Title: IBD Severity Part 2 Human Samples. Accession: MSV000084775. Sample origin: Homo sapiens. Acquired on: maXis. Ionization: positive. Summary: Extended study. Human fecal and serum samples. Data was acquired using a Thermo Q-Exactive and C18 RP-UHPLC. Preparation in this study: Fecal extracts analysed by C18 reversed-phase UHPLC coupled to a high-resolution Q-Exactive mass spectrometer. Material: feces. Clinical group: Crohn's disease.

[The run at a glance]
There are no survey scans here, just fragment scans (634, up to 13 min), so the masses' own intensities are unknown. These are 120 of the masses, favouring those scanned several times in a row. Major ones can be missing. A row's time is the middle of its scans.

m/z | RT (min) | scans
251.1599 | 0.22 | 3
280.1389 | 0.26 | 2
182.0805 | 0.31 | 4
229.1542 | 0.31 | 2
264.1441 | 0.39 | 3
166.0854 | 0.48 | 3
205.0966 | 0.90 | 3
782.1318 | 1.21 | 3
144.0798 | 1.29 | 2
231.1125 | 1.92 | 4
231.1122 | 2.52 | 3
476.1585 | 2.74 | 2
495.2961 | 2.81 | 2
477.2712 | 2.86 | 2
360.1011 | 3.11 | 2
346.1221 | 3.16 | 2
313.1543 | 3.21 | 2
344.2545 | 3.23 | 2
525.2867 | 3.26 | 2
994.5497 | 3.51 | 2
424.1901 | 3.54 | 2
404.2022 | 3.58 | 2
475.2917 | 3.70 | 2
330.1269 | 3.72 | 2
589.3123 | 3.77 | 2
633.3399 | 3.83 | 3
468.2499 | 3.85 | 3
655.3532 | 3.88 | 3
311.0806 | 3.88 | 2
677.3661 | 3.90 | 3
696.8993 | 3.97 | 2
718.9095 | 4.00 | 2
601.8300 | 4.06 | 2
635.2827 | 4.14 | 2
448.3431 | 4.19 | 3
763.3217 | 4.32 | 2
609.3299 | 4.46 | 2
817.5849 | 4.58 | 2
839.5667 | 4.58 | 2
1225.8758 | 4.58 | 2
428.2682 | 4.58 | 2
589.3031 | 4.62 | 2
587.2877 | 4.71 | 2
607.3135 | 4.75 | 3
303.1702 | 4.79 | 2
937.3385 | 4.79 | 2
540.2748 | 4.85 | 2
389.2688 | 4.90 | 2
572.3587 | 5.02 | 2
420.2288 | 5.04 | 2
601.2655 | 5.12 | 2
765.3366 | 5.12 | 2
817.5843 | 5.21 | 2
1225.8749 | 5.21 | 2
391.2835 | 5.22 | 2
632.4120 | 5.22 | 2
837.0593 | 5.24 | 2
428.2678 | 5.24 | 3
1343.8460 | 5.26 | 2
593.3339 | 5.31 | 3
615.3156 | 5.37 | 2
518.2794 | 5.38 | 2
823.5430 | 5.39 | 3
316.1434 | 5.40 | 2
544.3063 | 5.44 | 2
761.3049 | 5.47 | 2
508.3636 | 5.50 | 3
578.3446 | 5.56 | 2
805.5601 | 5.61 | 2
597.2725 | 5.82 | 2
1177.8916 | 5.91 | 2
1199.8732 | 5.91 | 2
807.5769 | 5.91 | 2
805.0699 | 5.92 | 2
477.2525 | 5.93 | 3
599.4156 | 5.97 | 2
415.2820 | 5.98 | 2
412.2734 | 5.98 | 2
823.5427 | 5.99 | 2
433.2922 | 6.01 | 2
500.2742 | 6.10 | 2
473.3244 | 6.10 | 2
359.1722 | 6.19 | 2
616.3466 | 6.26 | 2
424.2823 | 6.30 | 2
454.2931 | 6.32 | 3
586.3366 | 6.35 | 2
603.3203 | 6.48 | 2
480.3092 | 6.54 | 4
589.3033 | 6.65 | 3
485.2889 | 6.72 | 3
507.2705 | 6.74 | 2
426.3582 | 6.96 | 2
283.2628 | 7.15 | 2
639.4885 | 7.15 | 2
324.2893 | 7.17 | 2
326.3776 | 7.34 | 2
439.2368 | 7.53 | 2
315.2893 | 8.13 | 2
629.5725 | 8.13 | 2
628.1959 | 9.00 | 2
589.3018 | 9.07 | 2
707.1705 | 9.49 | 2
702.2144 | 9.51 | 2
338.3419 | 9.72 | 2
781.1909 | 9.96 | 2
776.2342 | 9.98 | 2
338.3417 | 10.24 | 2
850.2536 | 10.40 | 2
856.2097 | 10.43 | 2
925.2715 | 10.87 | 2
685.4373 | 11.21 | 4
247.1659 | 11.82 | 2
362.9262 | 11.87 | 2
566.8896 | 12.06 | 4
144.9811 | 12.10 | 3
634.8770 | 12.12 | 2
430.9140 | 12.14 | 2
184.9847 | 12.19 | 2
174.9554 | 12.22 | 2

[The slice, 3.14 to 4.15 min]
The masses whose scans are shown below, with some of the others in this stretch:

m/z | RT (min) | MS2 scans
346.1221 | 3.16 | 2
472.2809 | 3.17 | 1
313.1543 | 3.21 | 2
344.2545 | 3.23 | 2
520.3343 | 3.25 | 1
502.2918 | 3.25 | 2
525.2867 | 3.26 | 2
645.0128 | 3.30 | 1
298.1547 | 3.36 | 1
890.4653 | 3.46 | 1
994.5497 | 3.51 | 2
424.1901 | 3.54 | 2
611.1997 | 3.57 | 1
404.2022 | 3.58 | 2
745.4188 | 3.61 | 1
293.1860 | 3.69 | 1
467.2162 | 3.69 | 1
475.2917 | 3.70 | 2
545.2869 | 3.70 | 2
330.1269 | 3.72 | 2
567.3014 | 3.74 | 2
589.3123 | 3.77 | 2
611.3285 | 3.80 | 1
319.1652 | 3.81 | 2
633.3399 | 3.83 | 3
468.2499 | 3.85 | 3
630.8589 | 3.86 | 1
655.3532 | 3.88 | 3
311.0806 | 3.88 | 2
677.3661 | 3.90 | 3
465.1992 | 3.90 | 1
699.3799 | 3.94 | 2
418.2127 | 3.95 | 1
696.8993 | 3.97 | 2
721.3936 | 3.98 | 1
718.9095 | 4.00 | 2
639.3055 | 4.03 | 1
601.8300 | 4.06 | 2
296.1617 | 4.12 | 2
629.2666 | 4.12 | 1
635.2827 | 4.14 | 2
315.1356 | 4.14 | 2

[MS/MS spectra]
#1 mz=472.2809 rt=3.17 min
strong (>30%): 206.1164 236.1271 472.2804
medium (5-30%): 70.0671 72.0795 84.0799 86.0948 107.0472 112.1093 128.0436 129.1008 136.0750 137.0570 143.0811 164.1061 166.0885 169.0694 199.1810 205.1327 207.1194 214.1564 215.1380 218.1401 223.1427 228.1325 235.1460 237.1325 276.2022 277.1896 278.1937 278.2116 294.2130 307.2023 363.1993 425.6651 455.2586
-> C26H38N3O5+; most likely C26H37N3O5 as [M+H]+. No structure assigned. Estimated probability 0.79. Likely class: Phenols.
Peak assignments:
- m/z 472.2804 C26H38N3O5+ (precursor)
- m/z 307.2023 C22H27O+
- m/z 278.1937 C13H28NO5+
- m/z 277.1896 C16H25N2O2+
- m/z 236.1271 C13H18NO3+
- m/z 235.1460 C18H19+
- m/z 228.1325 C10H18N3O3+
- m/z 223.1427 C12H19N2O2+
- m/z 215.1380 C10H19N2O3+
- m/z 214.1564 C15H20N+
- m/z 206.1164 C12H16NO2+
- m/z 205.1327 C12H17N2O+
- m/z 164.1061 C10H14NO+
- m/z 143.0811 C6H11N2O2+
- m/z 136.0750 C8H10NO+
- m/z 129.1008 C6H13N2O+
- m/z 128.0436 C4H6N3O2+
- m/z 107.0472 C7H7O+
- m/z 86.0948 C5H12N+
- m/z 84.0799 C5H10N+
- m/z 72.0795 C4H10N+
Ranked candidates for C26H37N3O5 [M+H]+:
- COc1cc(CCC(=O)NCCCCNCCCNC(=O)CCc2ccc(O)cc2)ccc1O (in silico): 0.17
- COc1cc(CCC(=O)NCCCCNCCCNC(=O)CCc2cccc(O)c2)ccc1O (in silico): 0.03
- something else: 0.80

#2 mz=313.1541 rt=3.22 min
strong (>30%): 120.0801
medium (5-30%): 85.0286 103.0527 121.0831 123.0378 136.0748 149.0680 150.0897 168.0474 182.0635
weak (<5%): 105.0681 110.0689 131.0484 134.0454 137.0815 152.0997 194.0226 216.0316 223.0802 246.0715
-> Likely Phe-Phe, NC(Cc1ccccc1)C(=O)NC(Cc1ccccc1)C(=O)O or a close isomer (C18H20N2O3, [M+H]+). Estimated probability 0.84.
Peak assignments:
- m/z 150.0897 C9H12NO+
- m/z 136.0748 C8H10NO+
- m/z 120.0801 C8H10N+
- m/z 105.0681 C8H9+
- m/z 103.0527 C8H7+
- m/z 85.0286 C4H5O2+

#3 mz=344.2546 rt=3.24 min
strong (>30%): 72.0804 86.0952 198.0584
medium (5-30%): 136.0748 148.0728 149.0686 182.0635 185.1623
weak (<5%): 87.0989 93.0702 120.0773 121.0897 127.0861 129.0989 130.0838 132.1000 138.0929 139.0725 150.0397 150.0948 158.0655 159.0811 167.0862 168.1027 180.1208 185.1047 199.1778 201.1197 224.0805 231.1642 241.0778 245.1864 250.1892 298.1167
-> C17H34N3O4+; most likely C17H33N3O4 as [M+H]+. No structure assigned. Estimated probability 0.76.
Peak assignments:
- m/z 185.1623 C10H21N2O+
- m/z 149.0686 C8H9N2O+
- m/z 136.0748 C8H10NO+
- m/z 86.0952 C5H12N+
- m/z 72.0804 C4H10N+
Ranked candidates for C17H33N3O4 [M+H]+:
- Leu-Val-Ile, CCC(C)C(NC(=O)C(NC(=O)C(N)CC(C)C)C(C)C)C(=O)O: 0.16
- Val-Ile-Leu, CCC(C)C(NC(=O)C(N)C(C)C)C(=O)NC(CC(C)C)C(=O)O: 0.04
- Ile-Ile-Val, CCC(C)C(N)C(=O)NC(C(=O)NC(C(=O)O)C(C)C)C(C)CC: 0.03
- CCCC(NC(=O)C(N)CC(C)C)C(=O)NC(C(=O)O)C(C)CC (in silico): 0.03
- something else: 0.74

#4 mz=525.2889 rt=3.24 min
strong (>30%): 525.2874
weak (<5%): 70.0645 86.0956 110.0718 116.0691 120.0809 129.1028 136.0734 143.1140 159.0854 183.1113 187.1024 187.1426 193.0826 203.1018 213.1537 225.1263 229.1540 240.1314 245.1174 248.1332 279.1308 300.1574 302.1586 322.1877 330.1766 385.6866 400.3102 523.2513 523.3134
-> Small ions: 120.0809 C8H10N+, 116.0691 C5H10NO2+, 86.0956 C5H12N+, 70.0645 C4H8N+. Commonly read as 120.0809 (phenylalanine immonium), 86.0956 (leucine or isoleucine immonium), 70.0645 (proline immonium), though other structures fit.

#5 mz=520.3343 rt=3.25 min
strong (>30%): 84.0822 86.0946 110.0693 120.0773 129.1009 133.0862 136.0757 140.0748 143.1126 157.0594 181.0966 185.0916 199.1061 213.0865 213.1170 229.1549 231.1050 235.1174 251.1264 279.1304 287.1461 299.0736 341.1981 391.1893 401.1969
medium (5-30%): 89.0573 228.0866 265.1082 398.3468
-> Ion formula probably C22H50NO12+. Another ion of the same compound would help confirm this.

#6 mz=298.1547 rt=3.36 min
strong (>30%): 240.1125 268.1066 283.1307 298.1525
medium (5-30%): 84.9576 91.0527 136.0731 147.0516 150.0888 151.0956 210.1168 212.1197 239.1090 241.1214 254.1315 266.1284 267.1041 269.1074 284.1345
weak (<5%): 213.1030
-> Tentatively COc1ccc2nc(Cc3ncc(C)c(OC)c3C)[nH]c2c1 (C17H19N3O2, [M+H]+). Estimated probability 0.50.
Peak assignments:
- m/z 298.1525 C17H20N3O2+ (precursor)
- m/z 268.1066 C15H14N3O2+ (loss of C2H6)
- m/z 266.1284 C16H16N3O+ (loss of CH4O)
- m/z 241.1214 C16H17O2+ (loss of CH3N3)
- m/z 150.0888 C9H12NO+
- m/z 91.0527 C7H7+
Ranked candidates for C17H19N3O2 [M+H]+:
- COc1ccc2nc(Cc3ncc(C)c(OC)c3C)[nH]c2c1: 0.50
- C=C1C(C)=C(OC)C(C)=CN1c1nc2ccc(OC)cc2[nH]1: 0.16
- COc1ccc2c(c1)=NC(C)(c1ncc(C)c(OC)c1C)N=2: 0.04
- something else: 0.30

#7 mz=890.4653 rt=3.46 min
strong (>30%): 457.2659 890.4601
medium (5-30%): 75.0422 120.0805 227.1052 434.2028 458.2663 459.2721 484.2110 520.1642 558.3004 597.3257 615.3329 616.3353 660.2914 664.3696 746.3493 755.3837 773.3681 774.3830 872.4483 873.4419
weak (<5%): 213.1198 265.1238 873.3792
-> Small ions: 120.0805 C8H10N+, 75.0422 C3H7O2+.

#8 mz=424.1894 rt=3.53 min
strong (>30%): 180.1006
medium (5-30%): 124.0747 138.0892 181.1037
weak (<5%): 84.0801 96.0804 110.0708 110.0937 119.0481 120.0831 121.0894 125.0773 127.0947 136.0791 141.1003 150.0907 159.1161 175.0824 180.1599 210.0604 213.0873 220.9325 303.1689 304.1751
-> Tentative formulas, best first: C20H30N3O5S+ 0.10.

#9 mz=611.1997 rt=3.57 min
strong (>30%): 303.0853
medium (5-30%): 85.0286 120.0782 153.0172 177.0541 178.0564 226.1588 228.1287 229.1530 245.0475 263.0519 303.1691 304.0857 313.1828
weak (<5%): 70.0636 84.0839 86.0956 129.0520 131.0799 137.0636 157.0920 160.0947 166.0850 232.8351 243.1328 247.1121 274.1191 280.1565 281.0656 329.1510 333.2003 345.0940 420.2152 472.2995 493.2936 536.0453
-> Likely Hesperidin, COc1ccc(C2CC(=O)c3c(O)cc(OC4OC(COC5OC(C)C(O)C(O)C5O)C(O)C(O)C4O)cc3O2)cc1O or a close isomer (C28H34O15, [M+H]+). Estimated probability 0.89.
Peak assignments:
- m/z 345.0940 C18H17O7+
- m/z 303.0853 C16H15O6+
- m/z 263.0519 C13H11O6+
- m/z 245.0475 C6H13O10+
- m/z 177.0541 C10H9O3+
- m/z 153.0172 C7H5O4+
- m/z 85.0286 C4H5O2+
Ranked candidates for C28H34O15 [M+H]+:
- Hesperidin, COc1ccc(C2CC(=O)c3c(O)cc(OC4OC(COC5OC(C)C(O)C(O)C5O)C(O)C(O)C4O)cc3O2)cc1O: 0.07
- Neohesperidin, COc1ccc(C2CC(=O)c3c(O)cc(OC4OC(CO)C(O)C(O)C4OC4OC(C)C(O)C(O)C4O)cc3O2)cc1O: 0.03
- COc1ccc(C=CC(=O)c2c(O)cc(OC3OC(CO)C(O)C(O)C3OC3OC(C)C(O)C(O)C3O)cc2O)cc1O: 0.03
- something else: 0.87

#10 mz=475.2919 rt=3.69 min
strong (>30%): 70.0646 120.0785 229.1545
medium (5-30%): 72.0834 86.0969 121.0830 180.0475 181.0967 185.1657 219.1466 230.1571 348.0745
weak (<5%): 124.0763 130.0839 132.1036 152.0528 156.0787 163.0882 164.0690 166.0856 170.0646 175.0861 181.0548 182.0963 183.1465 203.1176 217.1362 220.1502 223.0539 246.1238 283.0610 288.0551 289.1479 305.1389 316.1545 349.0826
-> Ion formula probably C25H39N4O5+. Estimated probability 0.80.
Peak assignments:
- m/z 229.1545 C11H21N2O3+
- m/z 219.1466 C13H19N2O+
- m/z 203.1176 C12H15N2O+
- m/z 183.1465 C10H19N2O+
- m/z 182.0963 C13H12N+
- m/z 181.0967 C9H13N2O2+
- m/z 164.0690 C9H10NO2+
- m/z 120.0785 C8H10N+
- m/z 86.0969 C5H12N+
- m/z 70.0646 C4H8N+
Ranked candidates for C25H38N4O5 [M+H]+:
- CCC(C)C(NC(=O)C1CCCN1C(=O)C(N)Cc1ccccc1)C(=O)NC(C(=O)O)C(C)C: 0.07
- CCC(C)C(NC(=O)C1CCCN1C(=O)C(Cc1ccccc1)NC(=O)C(N)C(C)C)C(=O)O (in silico): 0.05
- CCC(C)C(NC(=O)C1CCCN1C(=O)C(NC(=O)C(N)Cc1ccccc1)C(C)C)C(=O)O (in silico): 0.04
- CC(C)CC(NC(=O)C1CCCN1C(=O)C(NC(=O)C(N)Cc1ccccc1)C(C)C)C(=O)O (in silico): 0.03
- something else: 0.81

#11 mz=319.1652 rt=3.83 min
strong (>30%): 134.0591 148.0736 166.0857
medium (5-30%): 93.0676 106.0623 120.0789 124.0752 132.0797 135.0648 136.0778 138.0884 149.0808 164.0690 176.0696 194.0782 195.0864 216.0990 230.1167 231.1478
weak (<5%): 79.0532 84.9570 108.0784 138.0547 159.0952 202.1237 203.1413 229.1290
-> C17H23N2O4+; most likely C17H22N2O4 as [M+H]+. No structure assigned. Estimated probability 0.85.
Peak assignments:
- m/z 231.1478 C14H19N2O+ (loss of C3H4O3)
- m/z 230.1167 C14H16NO2+ (loss of C3H7NO2)
- m/z 216.0990 C13H14NO2+
- m/z 194.0782 C10H12NO3+
- m/z 176.0696 C10H10NO2+
- m/z 166.0857 C9H12NO2+
- m/z 164.0690 C9H10NO2+
- m/z 149.0808 C6H13O4+
- m/z 148.0736 C9H10NO+
- m/z 134.0591 C8H8NO+
- m/z 132.0797 C9H10N+
- m/z 124.0752 C7H10NO+
- m/z 120.0789 C8H10N+
- m/z 79.0532 C6H7+

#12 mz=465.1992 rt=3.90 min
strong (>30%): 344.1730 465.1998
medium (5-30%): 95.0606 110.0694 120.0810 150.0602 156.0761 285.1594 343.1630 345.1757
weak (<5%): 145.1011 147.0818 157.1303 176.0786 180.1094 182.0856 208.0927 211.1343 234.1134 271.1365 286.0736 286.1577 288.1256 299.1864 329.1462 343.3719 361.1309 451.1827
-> C24H30N2NaO6+; most likely C24H30N2O6 as [M+Na]+. No structure assigned. Another ion of the same compound would help confirm this. Estimated probability 0.74.
Peak assignments:
- m/z 465.1998 C24H30N2NaO6+ (precursor)
- m/z 208.0927 C9H15NNaO3+
- m/z 156.0761 C9H11NNa+
- m/z 145.1011 C11H13+
- m/z 120.0810 C8H10N+
- m/z 95.0606 C5H7N2+

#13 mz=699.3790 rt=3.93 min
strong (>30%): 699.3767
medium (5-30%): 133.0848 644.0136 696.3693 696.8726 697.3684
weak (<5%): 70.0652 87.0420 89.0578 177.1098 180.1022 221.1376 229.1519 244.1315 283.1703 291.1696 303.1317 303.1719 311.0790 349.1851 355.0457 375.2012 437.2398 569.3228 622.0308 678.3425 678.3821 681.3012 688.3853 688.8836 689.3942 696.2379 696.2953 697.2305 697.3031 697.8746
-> Small ions: 89.0578 C4H9O2+, 87.0420 C4H7O2+, 70.0652 C4H8N+. Commonly read as 89.0578 (polyethylene glycol unit), though other structures fit.

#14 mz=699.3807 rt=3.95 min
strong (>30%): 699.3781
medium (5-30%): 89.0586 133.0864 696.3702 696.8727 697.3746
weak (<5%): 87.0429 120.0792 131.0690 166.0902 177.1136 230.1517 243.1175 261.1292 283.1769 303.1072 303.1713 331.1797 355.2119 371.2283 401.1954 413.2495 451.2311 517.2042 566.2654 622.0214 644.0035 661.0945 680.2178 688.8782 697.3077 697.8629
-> Small ions: 89.0586 C4H9O2+, 87.0429 C4H7O2+. Commonly read as 89.0586 (polyethylene glycol unit), though other structures fit.

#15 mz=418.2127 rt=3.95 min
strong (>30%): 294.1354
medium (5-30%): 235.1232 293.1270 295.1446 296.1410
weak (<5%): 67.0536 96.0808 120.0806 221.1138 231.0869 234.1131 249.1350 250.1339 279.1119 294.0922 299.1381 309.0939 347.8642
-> Tentative formulas, best first: C23H33NO4P+ 0.12.

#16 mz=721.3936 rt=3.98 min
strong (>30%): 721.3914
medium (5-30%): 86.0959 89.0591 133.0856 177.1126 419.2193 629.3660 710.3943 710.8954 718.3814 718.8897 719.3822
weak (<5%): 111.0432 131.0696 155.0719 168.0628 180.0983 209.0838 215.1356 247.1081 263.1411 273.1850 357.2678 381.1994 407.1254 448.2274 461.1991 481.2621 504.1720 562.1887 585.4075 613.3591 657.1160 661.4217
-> Small ions: 89.0591 C4H9O2+, 86.0959 C5H12N+. Commonly read as 89.0591 (polyethylene glycol unit), 86.0959 (leucine or isoleucine immonium), though other structures fit.

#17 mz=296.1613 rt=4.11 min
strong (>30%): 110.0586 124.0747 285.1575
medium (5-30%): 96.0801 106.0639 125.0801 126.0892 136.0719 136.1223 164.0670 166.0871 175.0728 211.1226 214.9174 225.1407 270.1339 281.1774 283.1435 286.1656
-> Small ions: 106.0639 C7H8N+, 96.0801 C6H10N+.

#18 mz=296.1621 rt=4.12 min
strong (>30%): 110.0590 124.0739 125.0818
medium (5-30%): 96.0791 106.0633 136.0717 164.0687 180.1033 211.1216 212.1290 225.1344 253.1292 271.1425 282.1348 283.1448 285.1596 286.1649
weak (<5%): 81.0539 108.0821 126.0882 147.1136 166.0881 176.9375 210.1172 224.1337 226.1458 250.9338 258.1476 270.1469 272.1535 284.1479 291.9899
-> Tentative formulas, best first: C12H27NO5P+ 0.25.

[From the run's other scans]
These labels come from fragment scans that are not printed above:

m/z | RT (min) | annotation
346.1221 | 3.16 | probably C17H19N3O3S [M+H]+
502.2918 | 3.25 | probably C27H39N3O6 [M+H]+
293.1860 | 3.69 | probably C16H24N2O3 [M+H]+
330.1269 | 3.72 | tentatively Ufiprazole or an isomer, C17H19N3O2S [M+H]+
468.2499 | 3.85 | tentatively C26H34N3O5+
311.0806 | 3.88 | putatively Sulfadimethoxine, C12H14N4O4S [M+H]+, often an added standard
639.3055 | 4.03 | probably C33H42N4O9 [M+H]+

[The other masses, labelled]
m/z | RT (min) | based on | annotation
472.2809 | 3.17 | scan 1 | probably C26H37N3O5 [M+H]+
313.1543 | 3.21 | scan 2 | likely Phe-Phe or an isomer, C18H20N2O3 [M+H]+
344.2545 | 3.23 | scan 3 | probably C17H33N3O4 [M+H]+
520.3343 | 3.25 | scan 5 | tentatively C22H50NO12+
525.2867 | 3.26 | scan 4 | unassigned
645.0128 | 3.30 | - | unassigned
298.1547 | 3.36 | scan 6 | tentatively COc1ccc2nc(Cc3ncc(C)c(OC)c3C)[nH]c2c1, C17H19N3O2 [M+H]+
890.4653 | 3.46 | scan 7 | unassigned
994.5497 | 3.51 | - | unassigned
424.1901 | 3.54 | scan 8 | unassigned
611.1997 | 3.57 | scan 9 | likely Hesperidin or an isomer, C28H34O15 [M+H]+
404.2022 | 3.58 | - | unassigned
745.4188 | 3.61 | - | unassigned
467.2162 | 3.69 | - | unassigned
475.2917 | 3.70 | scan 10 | tentatively C25H39N4O5+
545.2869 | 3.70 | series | likely an ethoxylated polymer, one of a series 44.026 Da apart in neutral mass
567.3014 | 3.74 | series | likely an ethoxylated polymer, one of a series 44.026 Da apart in neutral mass
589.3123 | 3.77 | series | likely an ethoxylated polymer, one of a series 44.026 Da apart in neutral mass
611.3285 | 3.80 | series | likely an ethoxylated polymer, one of a series 44.026 Da apart in neutral mass
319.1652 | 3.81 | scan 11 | probably C17H22N2O4 [M+H]+
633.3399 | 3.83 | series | likely an ethoxylated polymer, one of a series 44.026 Da apart in neutral mass
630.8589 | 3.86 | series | likely an ethoxylated polymer, one of a series 44.026 Da apart in neutral mass
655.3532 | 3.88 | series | likely an ethoxylated polymer, one of a series 44.026 Da apart in neutral mass
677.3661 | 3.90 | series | likely an ethoxylated polymer, one of a series 44.026 Da apart in neutral mass
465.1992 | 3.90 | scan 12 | probably C24H30N2O6 [M+Na]+
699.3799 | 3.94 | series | likely an ethoxylated polymer, one of a series 44.026 Da apart in neutral mass
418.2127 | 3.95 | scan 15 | unassigned
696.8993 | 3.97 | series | likely an ethoxylated polymer, one of a series 44.026 Da apart in neutral mass
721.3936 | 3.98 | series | likely an ethoxylated polymer, one of a series 44.026 Da apart in neutral mass
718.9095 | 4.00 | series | likely an ethoxylated polymer, one of a series 44.026 Da apart in neutral mass
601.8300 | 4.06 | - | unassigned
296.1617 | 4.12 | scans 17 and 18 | unassigned
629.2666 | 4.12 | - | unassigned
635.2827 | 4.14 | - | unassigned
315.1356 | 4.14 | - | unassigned